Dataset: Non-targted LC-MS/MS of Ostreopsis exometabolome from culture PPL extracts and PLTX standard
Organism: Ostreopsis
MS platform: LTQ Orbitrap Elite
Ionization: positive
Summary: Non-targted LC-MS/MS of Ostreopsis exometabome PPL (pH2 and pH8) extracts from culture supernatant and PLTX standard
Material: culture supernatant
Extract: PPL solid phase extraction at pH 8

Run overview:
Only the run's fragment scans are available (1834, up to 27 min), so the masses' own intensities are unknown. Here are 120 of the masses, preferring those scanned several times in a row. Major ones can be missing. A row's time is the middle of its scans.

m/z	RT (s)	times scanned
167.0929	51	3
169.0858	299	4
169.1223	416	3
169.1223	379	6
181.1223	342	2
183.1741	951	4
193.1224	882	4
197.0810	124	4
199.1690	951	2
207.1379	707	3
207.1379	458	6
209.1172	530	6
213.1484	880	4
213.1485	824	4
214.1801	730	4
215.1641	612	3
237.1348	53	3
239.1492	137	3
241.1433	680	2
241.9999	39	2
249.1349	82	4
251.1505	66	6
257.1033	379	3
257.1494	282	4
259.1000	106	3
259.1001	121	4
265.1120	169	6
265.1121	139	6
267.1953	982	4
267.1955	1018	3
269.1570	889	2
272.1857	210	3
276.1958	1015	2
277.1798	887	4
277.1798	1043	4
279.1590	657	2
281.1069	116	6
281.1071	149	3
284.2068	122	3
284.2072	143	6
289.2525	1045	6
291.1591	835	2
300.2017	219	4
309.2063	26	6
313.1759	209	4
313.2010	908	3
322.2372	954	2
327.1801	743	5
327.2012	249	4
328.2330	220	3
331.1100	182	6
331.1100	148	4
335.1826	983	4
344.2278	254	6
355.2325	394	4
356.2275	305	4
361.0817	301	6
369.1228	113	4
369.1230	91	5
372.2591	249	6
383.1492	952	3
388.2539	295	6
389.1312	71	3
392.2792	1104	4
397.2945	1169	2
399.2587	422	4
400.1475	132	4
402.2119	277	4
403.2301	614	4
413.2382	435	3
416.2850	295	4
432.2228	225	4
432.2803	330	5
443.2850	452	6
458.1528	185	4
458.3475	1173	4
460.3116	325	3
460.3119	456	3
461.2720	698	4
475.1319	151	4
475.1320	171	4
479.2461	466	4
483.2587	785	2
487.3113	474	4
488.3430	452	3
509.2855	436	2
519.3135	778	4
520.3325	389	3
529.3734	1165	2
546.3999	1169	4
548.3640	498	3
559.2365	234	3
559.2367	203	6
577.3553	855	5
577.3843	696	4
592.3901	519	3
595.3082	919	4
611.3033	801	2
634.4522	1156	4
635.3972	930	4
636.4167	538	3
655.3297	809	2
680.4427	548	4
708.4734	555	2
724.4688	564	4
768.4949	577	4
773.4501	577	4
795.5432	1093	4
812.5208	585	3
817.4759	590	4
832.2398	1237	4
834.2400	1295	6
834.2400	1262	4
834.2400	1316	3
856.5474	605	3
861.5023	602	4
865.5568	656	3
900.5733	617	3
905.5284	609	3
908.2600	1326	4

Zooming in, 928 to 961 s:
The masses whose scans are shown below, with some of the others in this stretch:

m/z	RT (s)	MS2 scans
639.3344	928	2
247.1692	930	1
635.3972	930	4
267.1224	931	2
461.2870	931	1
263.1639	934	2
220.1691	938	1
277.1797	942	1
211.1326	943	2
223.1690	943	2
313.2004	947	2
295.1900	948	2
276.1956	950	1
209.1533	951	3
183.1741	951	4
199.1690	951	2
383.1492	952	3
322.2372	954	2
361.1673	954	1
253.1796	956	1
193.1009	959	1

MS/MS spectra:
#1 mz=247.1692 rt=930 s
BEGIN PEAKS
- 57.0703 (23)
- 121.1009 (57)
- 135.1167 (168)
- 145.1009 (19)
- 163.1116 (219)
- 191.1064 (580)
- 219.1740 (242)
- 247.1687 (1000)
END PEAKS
The ion is C16H23O2+.
Assigned peaks: m/z 247.1687 C16H23O2+ precursor | m/z 219.1740 C15H23O+ loss of CO | m/z 191.1064 C12H15O2+ loss of C4H8 | m/z 163.1116 C11H15O+ loss of C5H8O | m/z 135.1167 C10H15+ | m/z 121.1009 C9H13+

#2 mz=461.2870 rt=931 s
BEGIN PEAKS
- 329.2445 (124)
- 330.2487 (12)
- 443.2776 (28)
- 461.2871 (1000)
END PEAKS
The ion is C25H42NaO6+.
Assigned peaks: m/z 461.2871 C25H42NaO6+ precursor | m/z 443.2776 C25H40NaO5+ loss of H2O | m/z 329.2445 C20H34NaO2+

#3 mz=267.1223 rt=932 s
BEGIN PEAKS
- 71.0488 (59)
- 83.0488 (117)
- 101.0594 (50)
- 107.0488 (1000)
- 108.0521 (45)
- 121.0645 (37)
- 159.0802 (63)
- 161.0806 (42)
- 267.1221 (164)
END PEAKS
The ion is C14H19O5+.
Assigned peaks: m/z 267.1221 C14H19O5+ precursor | m/z 161.0806 C7H13O4+ | m/z 159.0802 C11H11O+ | m/z 107.0488 C7H7O+ | m/z 101.0594 C5H9O2+ | m/z 83.0488 C5H7O+ | m/z 71.0488 C4H7O+

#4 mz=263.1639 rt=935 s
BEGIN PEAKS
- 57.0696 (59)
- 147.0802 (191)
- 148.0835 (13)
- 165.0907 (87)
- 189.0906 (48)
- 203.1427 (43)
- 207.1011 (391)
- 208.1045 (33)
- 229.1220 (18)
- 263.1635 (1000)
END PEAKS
The ion is C16H23O3+.
Assigned peaks: m/z 263.1635 C16H23O3+ precursor | m/z 229.1220 C15H17O2+ | m/z 207.1011 C12H15O3+ loss of C4H8 | m/z 203.1427 C14H19O+ loss of C2H4O2 | m/z 189.0906 C12H13O2+ loss of C4H10O | m/z 165.0907 C10H13O2+ loss of C6H10O | m/z 147.0802 C10H11O+ | m/z 57.0696 C4H9+

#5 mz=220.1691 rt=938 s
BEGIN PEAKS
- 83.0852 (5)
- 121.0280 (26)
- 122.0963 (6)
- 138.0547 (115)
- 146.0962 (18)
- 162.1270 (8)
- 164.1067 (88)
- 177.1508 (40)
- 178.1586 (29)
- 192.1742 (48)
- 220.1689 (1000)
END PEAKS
Losses from the precursor: CO to 192.1742, C2H2O to 178.1586, C4H8 to 164.1067. Low-mass fragments fit 164.1067 C10H14NO+, 162.1270 C11H16N+, 146.0962 C10H12N+.

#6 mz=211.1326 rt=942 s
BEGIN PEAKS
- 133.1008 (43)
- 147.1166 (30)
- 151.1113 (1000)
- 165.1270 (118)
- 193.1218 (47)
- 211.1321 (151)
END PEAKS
Likely formula C12H18O3 ([M+H]+, ion C12H19O3+).
Assigned peaks: m/z 211.1321 C12H19O3+ precursor | m/z 193.1218 C12H17O2+ loss of H2O | m/z 165.1270 C11H17O+ loss of CH2O2 | m/z 151.1113 C10H15O+ loss of C2H4O2 | m/z 133.1008 C10H13+ loss of C2H6O3
Ranked candidates for C12H18O3 [M+H]+: Jasmonic acid, CCC=CCC1C(=O)CCC1CC(=O)O 0.18 | CCCc1oc(CCC(=O)O)c(C)c1C (in silico) 0.09 | something else 0.73

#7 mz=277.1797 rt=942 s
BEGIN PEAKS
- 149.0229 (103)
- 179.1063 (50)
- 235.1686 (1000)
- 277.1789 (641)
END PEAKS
The ion is C17H25O3+.
Assigned peaks: m/z 277.1789 C17H25O3+ precursor | m/z 235.1686 C15H23O2+ loss of C2H2O | m/z 179.1063 C11H15O2+ loss of C6H10O | m/z 149.0229 C8H5O3+

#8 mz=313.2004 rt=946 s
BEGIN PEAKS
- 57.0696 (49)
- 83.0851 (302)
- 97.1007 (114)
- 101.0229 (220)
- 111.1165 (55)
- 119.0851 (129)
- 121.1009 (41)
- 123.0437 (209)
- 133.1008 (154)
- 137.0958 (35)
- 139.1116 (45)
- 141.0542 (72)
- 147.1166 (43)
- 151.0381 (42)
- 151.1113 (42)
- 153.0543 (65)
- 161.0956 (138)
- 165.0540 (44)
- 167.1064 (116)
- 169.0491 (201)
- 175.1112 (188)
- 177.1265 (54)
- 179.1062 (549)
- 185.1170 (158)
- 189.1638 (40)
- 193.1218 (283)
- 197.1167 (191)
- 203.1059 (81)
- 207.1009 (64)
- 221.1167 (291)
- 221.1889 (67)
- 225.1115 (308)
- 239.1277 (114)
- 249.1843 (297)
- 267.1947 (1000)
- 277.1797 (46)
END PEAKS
The ion is C17H29O5+.
Assigned peaks: m/z 277.1797 C17H25O3+ loss of 2 H2O | m/z 267.1947 C16H27O3+ loss of CH2O2 | m/z 249.1843 C16H25O2+ loss of CH2O2 + H2O | m/z 239.1277 C13H19O4+ loss of C4H10O | m/z 225.1115 C12H17O4+ loss of C5H12O | m/z 221.1889 C15H25O+ loss of C2H4O4 | m/z 197.1167 C11H17O3+ | m/z 193.1218 C12H17O2+ | m/z 185.1170 C10H17O3+ | m/z 179.1062 C11H15O2+ | m/z 177.1265 C12H17O+ | m/z 169.0491 C8H9O4+ | m/z 167.1064 C10H15O2+ | m/z 165.0540 C9H9O3+ | m/z 161.0956 C11H13O+ | m/z 153.0543 C8H9O3+ | m/z 151.1113 C10H15O+ | m/z 151.0381 C8H7O3+ | m/z 147.1166 C11H15+ | m/z 141.0542 C7H9O3+ | m/z 139.1116 C9H15O+ | m/z 133.1008 C10H13+ | m/z 123.0437 C7H7O2+ | m/z 121.1009 C9H13+ | m/z 119.0851 C9H11+ | m/z 111.1165 C8H15+ | m/z 101.0229 C4H5O3+ | m/z 97.1007 C7H13+ | m/z 83.0851 C6H11+ | m/z 57.0696 C4H9+

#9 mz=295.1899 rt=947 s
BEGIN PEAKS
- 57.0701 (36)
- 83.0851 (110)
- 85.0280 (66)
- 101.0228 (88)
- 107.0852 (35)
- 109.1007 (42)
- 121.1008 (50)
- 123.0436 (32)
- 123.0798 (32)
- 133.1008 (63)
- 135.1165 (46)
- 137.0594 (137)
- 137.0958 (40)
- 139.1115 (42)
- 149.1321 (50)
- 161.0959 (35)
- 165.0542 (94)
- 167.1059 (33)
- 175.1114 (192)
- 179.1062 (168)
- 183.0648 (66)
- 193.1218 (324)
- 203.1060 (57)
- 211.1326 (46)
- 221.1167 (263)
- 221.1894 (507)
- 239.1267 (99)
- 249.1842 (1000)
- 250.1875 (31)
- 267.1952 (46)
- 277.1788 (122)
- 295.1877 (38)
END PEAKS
The ion is C17H27O4+.
Assigned peaks: m/z 295.1877 C17H27O4+ precursor | m/z 277.1788 C17H25O3+ loss of H2O | m/z 267.1952 C16H27O3+ loss of CO | m/z 249.1842 C16H25O2+ loss of CH2O2 | m/z 239.1267 C13H19O4+ loss of C4H8 | m/z 221.1894 C15H25O+ loss of C2H2O3 | m/z 221.1167 C13H17O3+ loss of C4H10O | m/z 211.1326 C12H19O3+ loss of C5H8O | m/z 193.1218 C12H17O2+ | m/z 183.0648 C9H11O4+ | m/z 179.1062 C11H15O2+ | m/z 175.1114 C12H15O+ | m/z 165.0542 C9H9O3+ | m/z 149.1321 C11H17+ | m/z 139.1115 C9H15O+ | m/z 137.0594 C8H9O2+ | m/z 135.1165 C10H15+ | m/z 133.1008 C10H13+ | m/z 121.1008 C9H13+ | m/z 109.1007 C8H13+ | m/z 101.0228 C4H5O3+ | m/z 85.0280 C4H5O2+ | m/z 83.0851 C6H11+

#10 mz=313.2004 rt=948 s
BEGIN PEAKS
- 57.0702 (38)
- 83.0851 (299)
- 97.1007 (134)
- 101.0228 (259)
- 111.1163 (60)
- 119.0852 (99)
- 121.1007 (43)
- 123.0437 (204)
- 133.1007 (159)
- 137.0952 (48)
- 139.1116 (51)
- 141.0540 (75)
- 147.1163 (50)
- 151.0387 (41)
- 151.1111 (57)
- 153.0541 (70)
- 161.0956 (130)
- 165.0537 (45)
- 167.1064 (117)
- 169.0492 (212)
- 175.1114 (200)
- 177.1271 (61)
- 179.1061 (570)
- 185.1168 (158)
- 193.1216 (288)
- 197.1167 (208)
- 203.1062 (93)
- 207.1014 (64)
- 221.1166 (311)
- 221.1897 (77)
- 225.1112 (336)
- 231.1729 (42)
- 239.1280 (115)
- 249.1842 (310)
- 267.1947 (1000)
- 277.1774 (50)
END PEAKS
The ion is C17H29O5+.
Assigned peaks: m/z 267.1947 C16H27O3+ loss of CH2O2 | m/z 249.1842 C16H25O2+ loss of CH2O2 + H2O | m/z 239.1280 C13H19O4+ loss of C4H10O | m/z 225.1112 C12H17O4+ loss of C5H12O | m/z 221.1897 C15H25O+ loss of C2H4O4 | m/z 197.1167 C11H17O3+ | m/z 193.1216 C12H17O2+ | m/z 185.1168 C10H17O3+ | m/z 179.1061 C11H15O2+ | m/z 177.1271 C12H17O+ | m/z 169.0492 C8H9O4+ | m/z 167.1064 C10H15O2+ | m/z 165.0537 C9H9O3+ | m/z 161.0956 C11H13O+ | m/z 153.0541 C8H9O3+ | m/z 151.1111 C10H15O+ | m/z 151.0387 C8H7O3+ | m/z 147.1163 C11H15+ | m/z 141.0540 C7H9O3+ | m/z 139.1116 C9H15O+ | m/z 137.0952 C9H13O+ | m/z 133.1007 C10H13+ | m/z 123.0437 C7H7O2+ | m/z 121.1007 C9H13+ | m/z 119.0852 C9H11+ | m/z 111.1163 C8H15+ | m/z 101.0228 C4H5O3+ | m/z 97.1007 C7H13+ | m/z 83.0851 C6H11+

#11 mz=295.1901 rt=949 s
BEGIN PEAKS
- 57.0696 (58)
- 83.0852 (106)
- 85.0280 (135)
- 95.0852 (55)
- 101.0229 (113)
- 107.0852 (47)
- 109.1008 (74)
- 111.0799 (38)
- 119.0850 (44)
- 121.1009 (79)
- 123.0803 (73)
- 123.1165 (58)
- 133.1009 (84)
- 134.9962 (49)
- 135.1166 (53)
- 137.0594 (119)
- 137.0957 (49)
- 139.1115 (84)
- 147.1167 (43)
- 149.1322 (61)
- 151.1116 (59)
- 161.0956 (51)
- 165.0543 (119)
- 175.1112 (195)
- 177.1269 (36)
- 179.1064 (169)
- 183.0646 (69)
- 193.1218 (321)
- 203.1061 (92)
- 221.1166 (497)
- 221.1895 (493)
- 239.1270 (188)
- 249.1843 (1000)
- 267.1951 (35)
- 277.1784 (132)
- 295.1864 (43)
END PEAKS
The ion is C17H27O4+.
Assigned peaks: m/z 249.1843 C16H25O2+ loss of CH2O2 | m/z 239.1270 C13H19O4+ loss of C4H8 | m/z 221.1895 C15H25O+ loss of C2H2O3 | m/z 221.1166 C13H17O3+ loss of C4H10O | m/z 193.1218 C12H17O2+ | m/z 183.0646 C9H11O4+ | m/z 179.1064 C11H15O2+ | m/z 175.1112 C12H15O+ | m/z 165.0543 C9H9O3+ | m/z 161.0956 C11H13O+ | m/z 151.1116 C10H15O+ | m/z 149.1322 C11H17+ | m/z 147.1167 C11H15+ | m/z 139.1115 C9H15O+ | m/z 137.0957 C9H13O+ | m/z 137.0594 C8H9O2+ | m/z 135.1166 C10H15+ | m/z 133.1009 C10H13+ | m/z 123.1165 C9H15+ | m/z 123.0803 C8H11O+ | m/z 121.1009 C9H13+ | m/z 119.0850 C9H11+ | m/z 109.1008 C8H13+ | m/z 107.0852 C8H11+ | m/z 101.0229 C4H5O3+ | m/z 95.0852 C7H11+ | m/z 85.0280 C4H5O2+ | m/z 83.0852 C6H11+ | m/z 57.0696 C4H9+

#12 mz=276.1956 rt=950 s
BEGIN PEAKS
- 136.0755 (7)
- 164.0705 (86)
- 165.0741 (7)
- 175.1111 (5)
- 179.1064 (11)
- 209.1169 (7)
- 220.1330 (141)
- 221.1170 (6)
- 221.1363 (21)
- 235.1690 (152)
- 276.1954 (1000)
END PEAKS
The ion is C17H26NO2+.
Assigned peaks: m/z 276.1954 C17H26NO2+ precursor | m/z 235.1690 C15H23O2+ loss of C2H3N | m/z 220.1330 C13H18NO2+ loss of C4H8 | m/z 179.1064 C11H15O2+ loss of C6H11N | m/z 164.0705 C9H10NO2+ | m/z 136.0755 C8H10NO+

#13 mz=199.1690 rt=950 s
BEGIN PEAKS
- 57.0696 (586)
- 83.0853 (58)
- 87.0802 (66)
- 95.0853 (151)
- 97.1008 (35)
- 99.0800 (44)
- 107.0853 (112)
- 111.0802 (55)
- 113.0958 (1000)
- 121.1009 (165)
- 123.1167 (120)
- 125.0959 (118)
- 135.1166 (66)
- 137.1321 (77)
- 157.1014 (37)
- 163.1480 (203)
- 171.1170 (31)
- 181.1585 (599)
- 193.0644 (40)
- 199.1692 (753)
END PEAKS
The ion is C12H23O2+.
Assigned peaks: m/z 199.1692 C12H23O2+ precursor | m/z 181.1585 C12H21O+ loss of H2O | m/z 163.1480 C12H19+ loss of 2 H2O | m/z 137.1321 C10H17+ loss of C2H6O2 | m/z 135.1166 C10H15+ | m/z 125.0959 C8H13O+ loss of C4H10O | m/z 123.1167 C9H15+ loss of C3H8O2 | m/z 121.1009 C9H13+ | m/z 113.0958 C7H13O+ loss of C5H10O | m/z 111.0802 C7H11O+ loss of C5H12O | m/z 107.0853 C8H11+ | m/z 99.0800 C6H11O+ | m/z 95.0853 C7H11+ | m/z 87.0802 C5H11O+ | m/z 83.0853 C6H11+ | m/z 57.0696 C4H9+

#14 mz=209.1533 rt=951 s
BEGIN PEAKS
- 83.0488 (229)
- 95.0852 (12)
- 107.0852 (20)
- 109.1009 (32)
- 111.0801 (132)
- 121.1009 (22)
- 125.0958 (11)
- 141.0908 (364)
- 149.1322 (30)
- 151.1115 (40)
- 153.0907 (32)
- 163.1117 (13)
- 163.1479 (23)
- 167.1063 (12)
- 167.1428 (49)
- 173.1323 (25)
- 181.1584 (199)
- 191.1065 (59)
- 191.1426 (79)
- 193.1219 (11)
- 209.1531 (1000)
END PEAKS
The ion is C13H21O2+.
Assigned peaks: m/z 209.1531 C13H21O2+ precursor | m/z 191.1426 C13H19O+ loss of H2O | m/z 181.1584 C12H21O+ loss of CO | m/z 173.1323 C13H17+ loss of 2 H2O | m/z 167.1428 C11H19O+ loss of C2H2O | m/z 163.1479 C12H19+ loss of CH2O2 | m/z 153.0907 C9H13O2+ loss of C4H8 | m/z 151.1115 C10H15O+ loss of C3H6O | m/z 149.1322 C11H17+ loss of C2H4O2 | m/z 141.0908 C8H13O2+ loss of C5H8 | m/z 121.1009 C9H13+ loss of C4H8O2 | m/z 111.0801 C7H11O+ loss of C6H10O | m/z 109.1009 C8H13+ | m/z 107.0852 C8H11+ | m/z 83.0488 C5H7O+

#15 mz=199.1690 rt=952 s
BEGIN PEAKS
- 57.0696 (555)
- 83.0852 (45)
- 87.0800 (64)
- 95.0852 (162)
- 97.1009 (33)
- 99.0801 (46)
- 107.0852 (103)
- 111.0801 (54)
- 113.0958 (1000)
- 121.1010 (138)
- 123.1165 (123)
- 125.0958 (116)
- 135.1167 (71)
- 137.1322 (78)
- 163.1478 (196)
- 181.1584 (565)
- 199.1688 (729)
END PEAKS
The ion is C12H23O2+.
Assigned peaks: m/z 199.1688 C12H23O2+ precursor | m/z 181.1584 C12H21O+ loss of H2O | m/z 163.1478 C12H19+ loss of 2 H2O | m/z 137.1322 C10H17+ loss of C2H6O2 | m/z 135.1167 C10H15+ | m/z 125.0958 C8H13O+ loss of C4H10O | m/z 123.1165 C9H15+ loss of C3H8O2 | m/z 121.1010 C9H13+ | m/z 113.0958 C7H13O+ loss of C5H10O | m/z 111.0801 C7H11O+ loss of C5H12O | m/z 107.0852 C8H11+ | m/z 99.0801 C6H11O+ | m/z 95.0852 C7H11+ | m/z 87.0800 C5H11O+ | m/z 83.0852 C6H11+ | m/z 57.0696 C4H9+

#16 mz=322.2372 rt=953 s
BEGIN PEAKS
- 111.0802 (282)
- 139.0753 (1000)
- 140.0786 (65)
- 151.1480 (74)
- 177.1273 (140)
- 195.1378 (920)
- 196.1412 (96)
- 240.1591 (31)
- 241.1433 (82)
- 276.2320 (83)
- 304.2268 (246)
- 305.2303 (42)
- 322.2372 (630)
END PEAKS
Likely formula C19H31NO3 ([M+H]+, ion C19H32NO3+).
Assigned peaks: m/z 322.2372 C19H32NO3+ precursor | m/z 304.2268 C19H30NO2+ loss of H2O | m/z 276.2320 C18H30NO+ loss of CH2O2 | m/z 195.1378 C12H19O2+ | m/z 177.1273 C12H17O+ | m/z 151.1480 C11H19+ | m/z 139.0753 C8H11O2+ | m/z 111.0802 C7H11O+

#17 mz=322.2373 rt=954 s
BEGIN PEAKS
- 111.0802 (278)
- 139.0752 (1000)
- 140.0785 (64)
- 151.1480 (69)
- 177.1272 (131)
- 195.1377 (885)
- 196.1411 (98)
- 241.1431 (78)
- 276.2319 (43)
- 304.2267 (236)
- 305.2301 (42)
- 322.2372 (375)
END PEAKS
Likely formula C19H31NO3 ([M+H]+, ion C19H32NO3+).
Assigned peaks: m/z 322.2372 C19H32NO3+ precursor | m/z 304.2267 C19H30NO2+ loss of H2O | m/z 276.2319 C18H30NO+ loss of CH2O2 | m/z 195.1377 C12H19O2+ | m/z 177.1272 C12H17O+ | m/z 151.1480 C11H19+ | m/z 139.0752 C8H11O2+ | m/z 111.0802 C7H11O+

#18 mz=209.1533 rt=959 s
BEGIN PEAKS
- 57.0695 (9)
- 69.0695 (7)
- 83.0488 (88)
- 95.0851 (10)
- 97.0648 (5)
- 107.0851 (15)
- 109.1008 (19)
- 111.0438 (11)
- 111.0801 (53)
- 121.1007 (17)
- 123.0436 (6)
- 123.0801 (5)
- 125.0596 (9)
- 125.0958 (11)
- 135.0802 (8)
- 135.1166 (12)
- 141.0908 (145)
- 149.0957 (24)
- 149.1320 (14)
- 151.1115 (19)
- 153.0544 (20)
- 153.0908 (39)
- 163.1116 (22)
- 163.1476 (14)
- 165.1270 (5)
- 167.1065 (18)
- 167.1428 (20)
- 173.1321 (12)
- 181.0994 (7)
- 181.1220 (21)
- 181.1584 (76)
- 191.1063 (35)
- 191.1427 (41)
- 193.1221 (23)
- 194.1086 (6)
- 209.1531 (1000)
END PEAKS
The ion is C13H21O2+.
Assigned peaks: m/z 209.1531 C13H21O2+ precursor | m/z 193.1221 C12H17O2+ loss of CH4 | m/z 191.1427 C13H19O+ loss of H2O | m/z 181.1584 C12H21O+ loss of CO | m/z 181.1220 C11H17O2+ loss of C2H4 | m/z 173.1321 C13H17+ loss of 2 H2O | m/z 167.1428 C11H19O+ loss of C2H2O | m/z 167.1065 C10H15O2+ loss of C3H6 | m/z 163.1476 C12H19+ loss of CH2O2 | m/z 163.1116 C11H15O+ loss of C2H6O | m/z 153.0908 C9H13O2+ loss of C4H8 | m/z 151.1115 C10H15O+ loss of C3H6O | m/z 149.1320 C11H17+ loss of C2H4O2 | m/z 149.0957 C10H13O+ loss of C3H8O | m/z 141.0908 C8H13O2+ loss of C5H8 | m/z 135.1166 C10H15+ loss of C3H6O2 | m/z 135.0802 C9H11O+ loss of C4H10O | m/z 125.0958 C8H13O+ loss of C5H8O | m/z 125.0596 C7H9O2+ loss of C6H12 | m/z 123.0436 C7H7O2+ loss of C6H14 | m/z 121.1007 C9H13+ loss of C4H8O2 | m/z 111.0801 C7H11O+ loss of C6H10O | m/z 111.0438 C6H7O2+ loss of C7H14 | m/z 109.1008 C8H13+ | m/z 107.0851 C8H11+ | m/z 95.0851 C7H11+ | m/z 83.0488 C5H7O+ | m/z 69.0695 C5H9+ | m/z 57.0695 C4H9+

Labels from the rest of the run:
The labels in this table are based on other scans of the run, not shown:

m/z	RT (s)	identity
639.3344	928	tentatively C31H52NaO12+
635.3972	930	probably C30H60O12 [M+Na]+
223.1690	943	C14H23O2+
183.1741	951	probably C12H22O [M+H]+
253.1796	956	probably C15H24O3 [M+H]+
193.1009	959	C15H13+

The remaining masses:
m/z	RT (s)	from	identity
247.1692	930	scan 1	C16H23O2+
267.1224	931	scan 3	C14H19O5+
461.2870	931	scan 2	C25H42NaO6+
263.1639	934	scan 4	C16H23O3+
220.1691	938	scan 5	unlabelled
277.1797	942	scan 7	C17H25O3+
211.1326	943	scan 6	probably C12H18O3 [M+H]+
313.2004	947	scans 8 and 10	C17H29O5+
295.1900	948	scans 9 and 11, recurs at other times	C17H27O4+ (perhaps background, or a peak's tail)
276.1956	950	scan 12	C17H26NO2+
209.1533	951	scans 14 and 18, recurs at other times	C13H21O2+ (perhaps background, or a peak's tail)
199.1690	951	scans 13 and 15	C12H23O2+
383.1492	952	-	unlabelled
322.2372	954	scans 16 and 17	probably C19H31NO3 [M+H]+
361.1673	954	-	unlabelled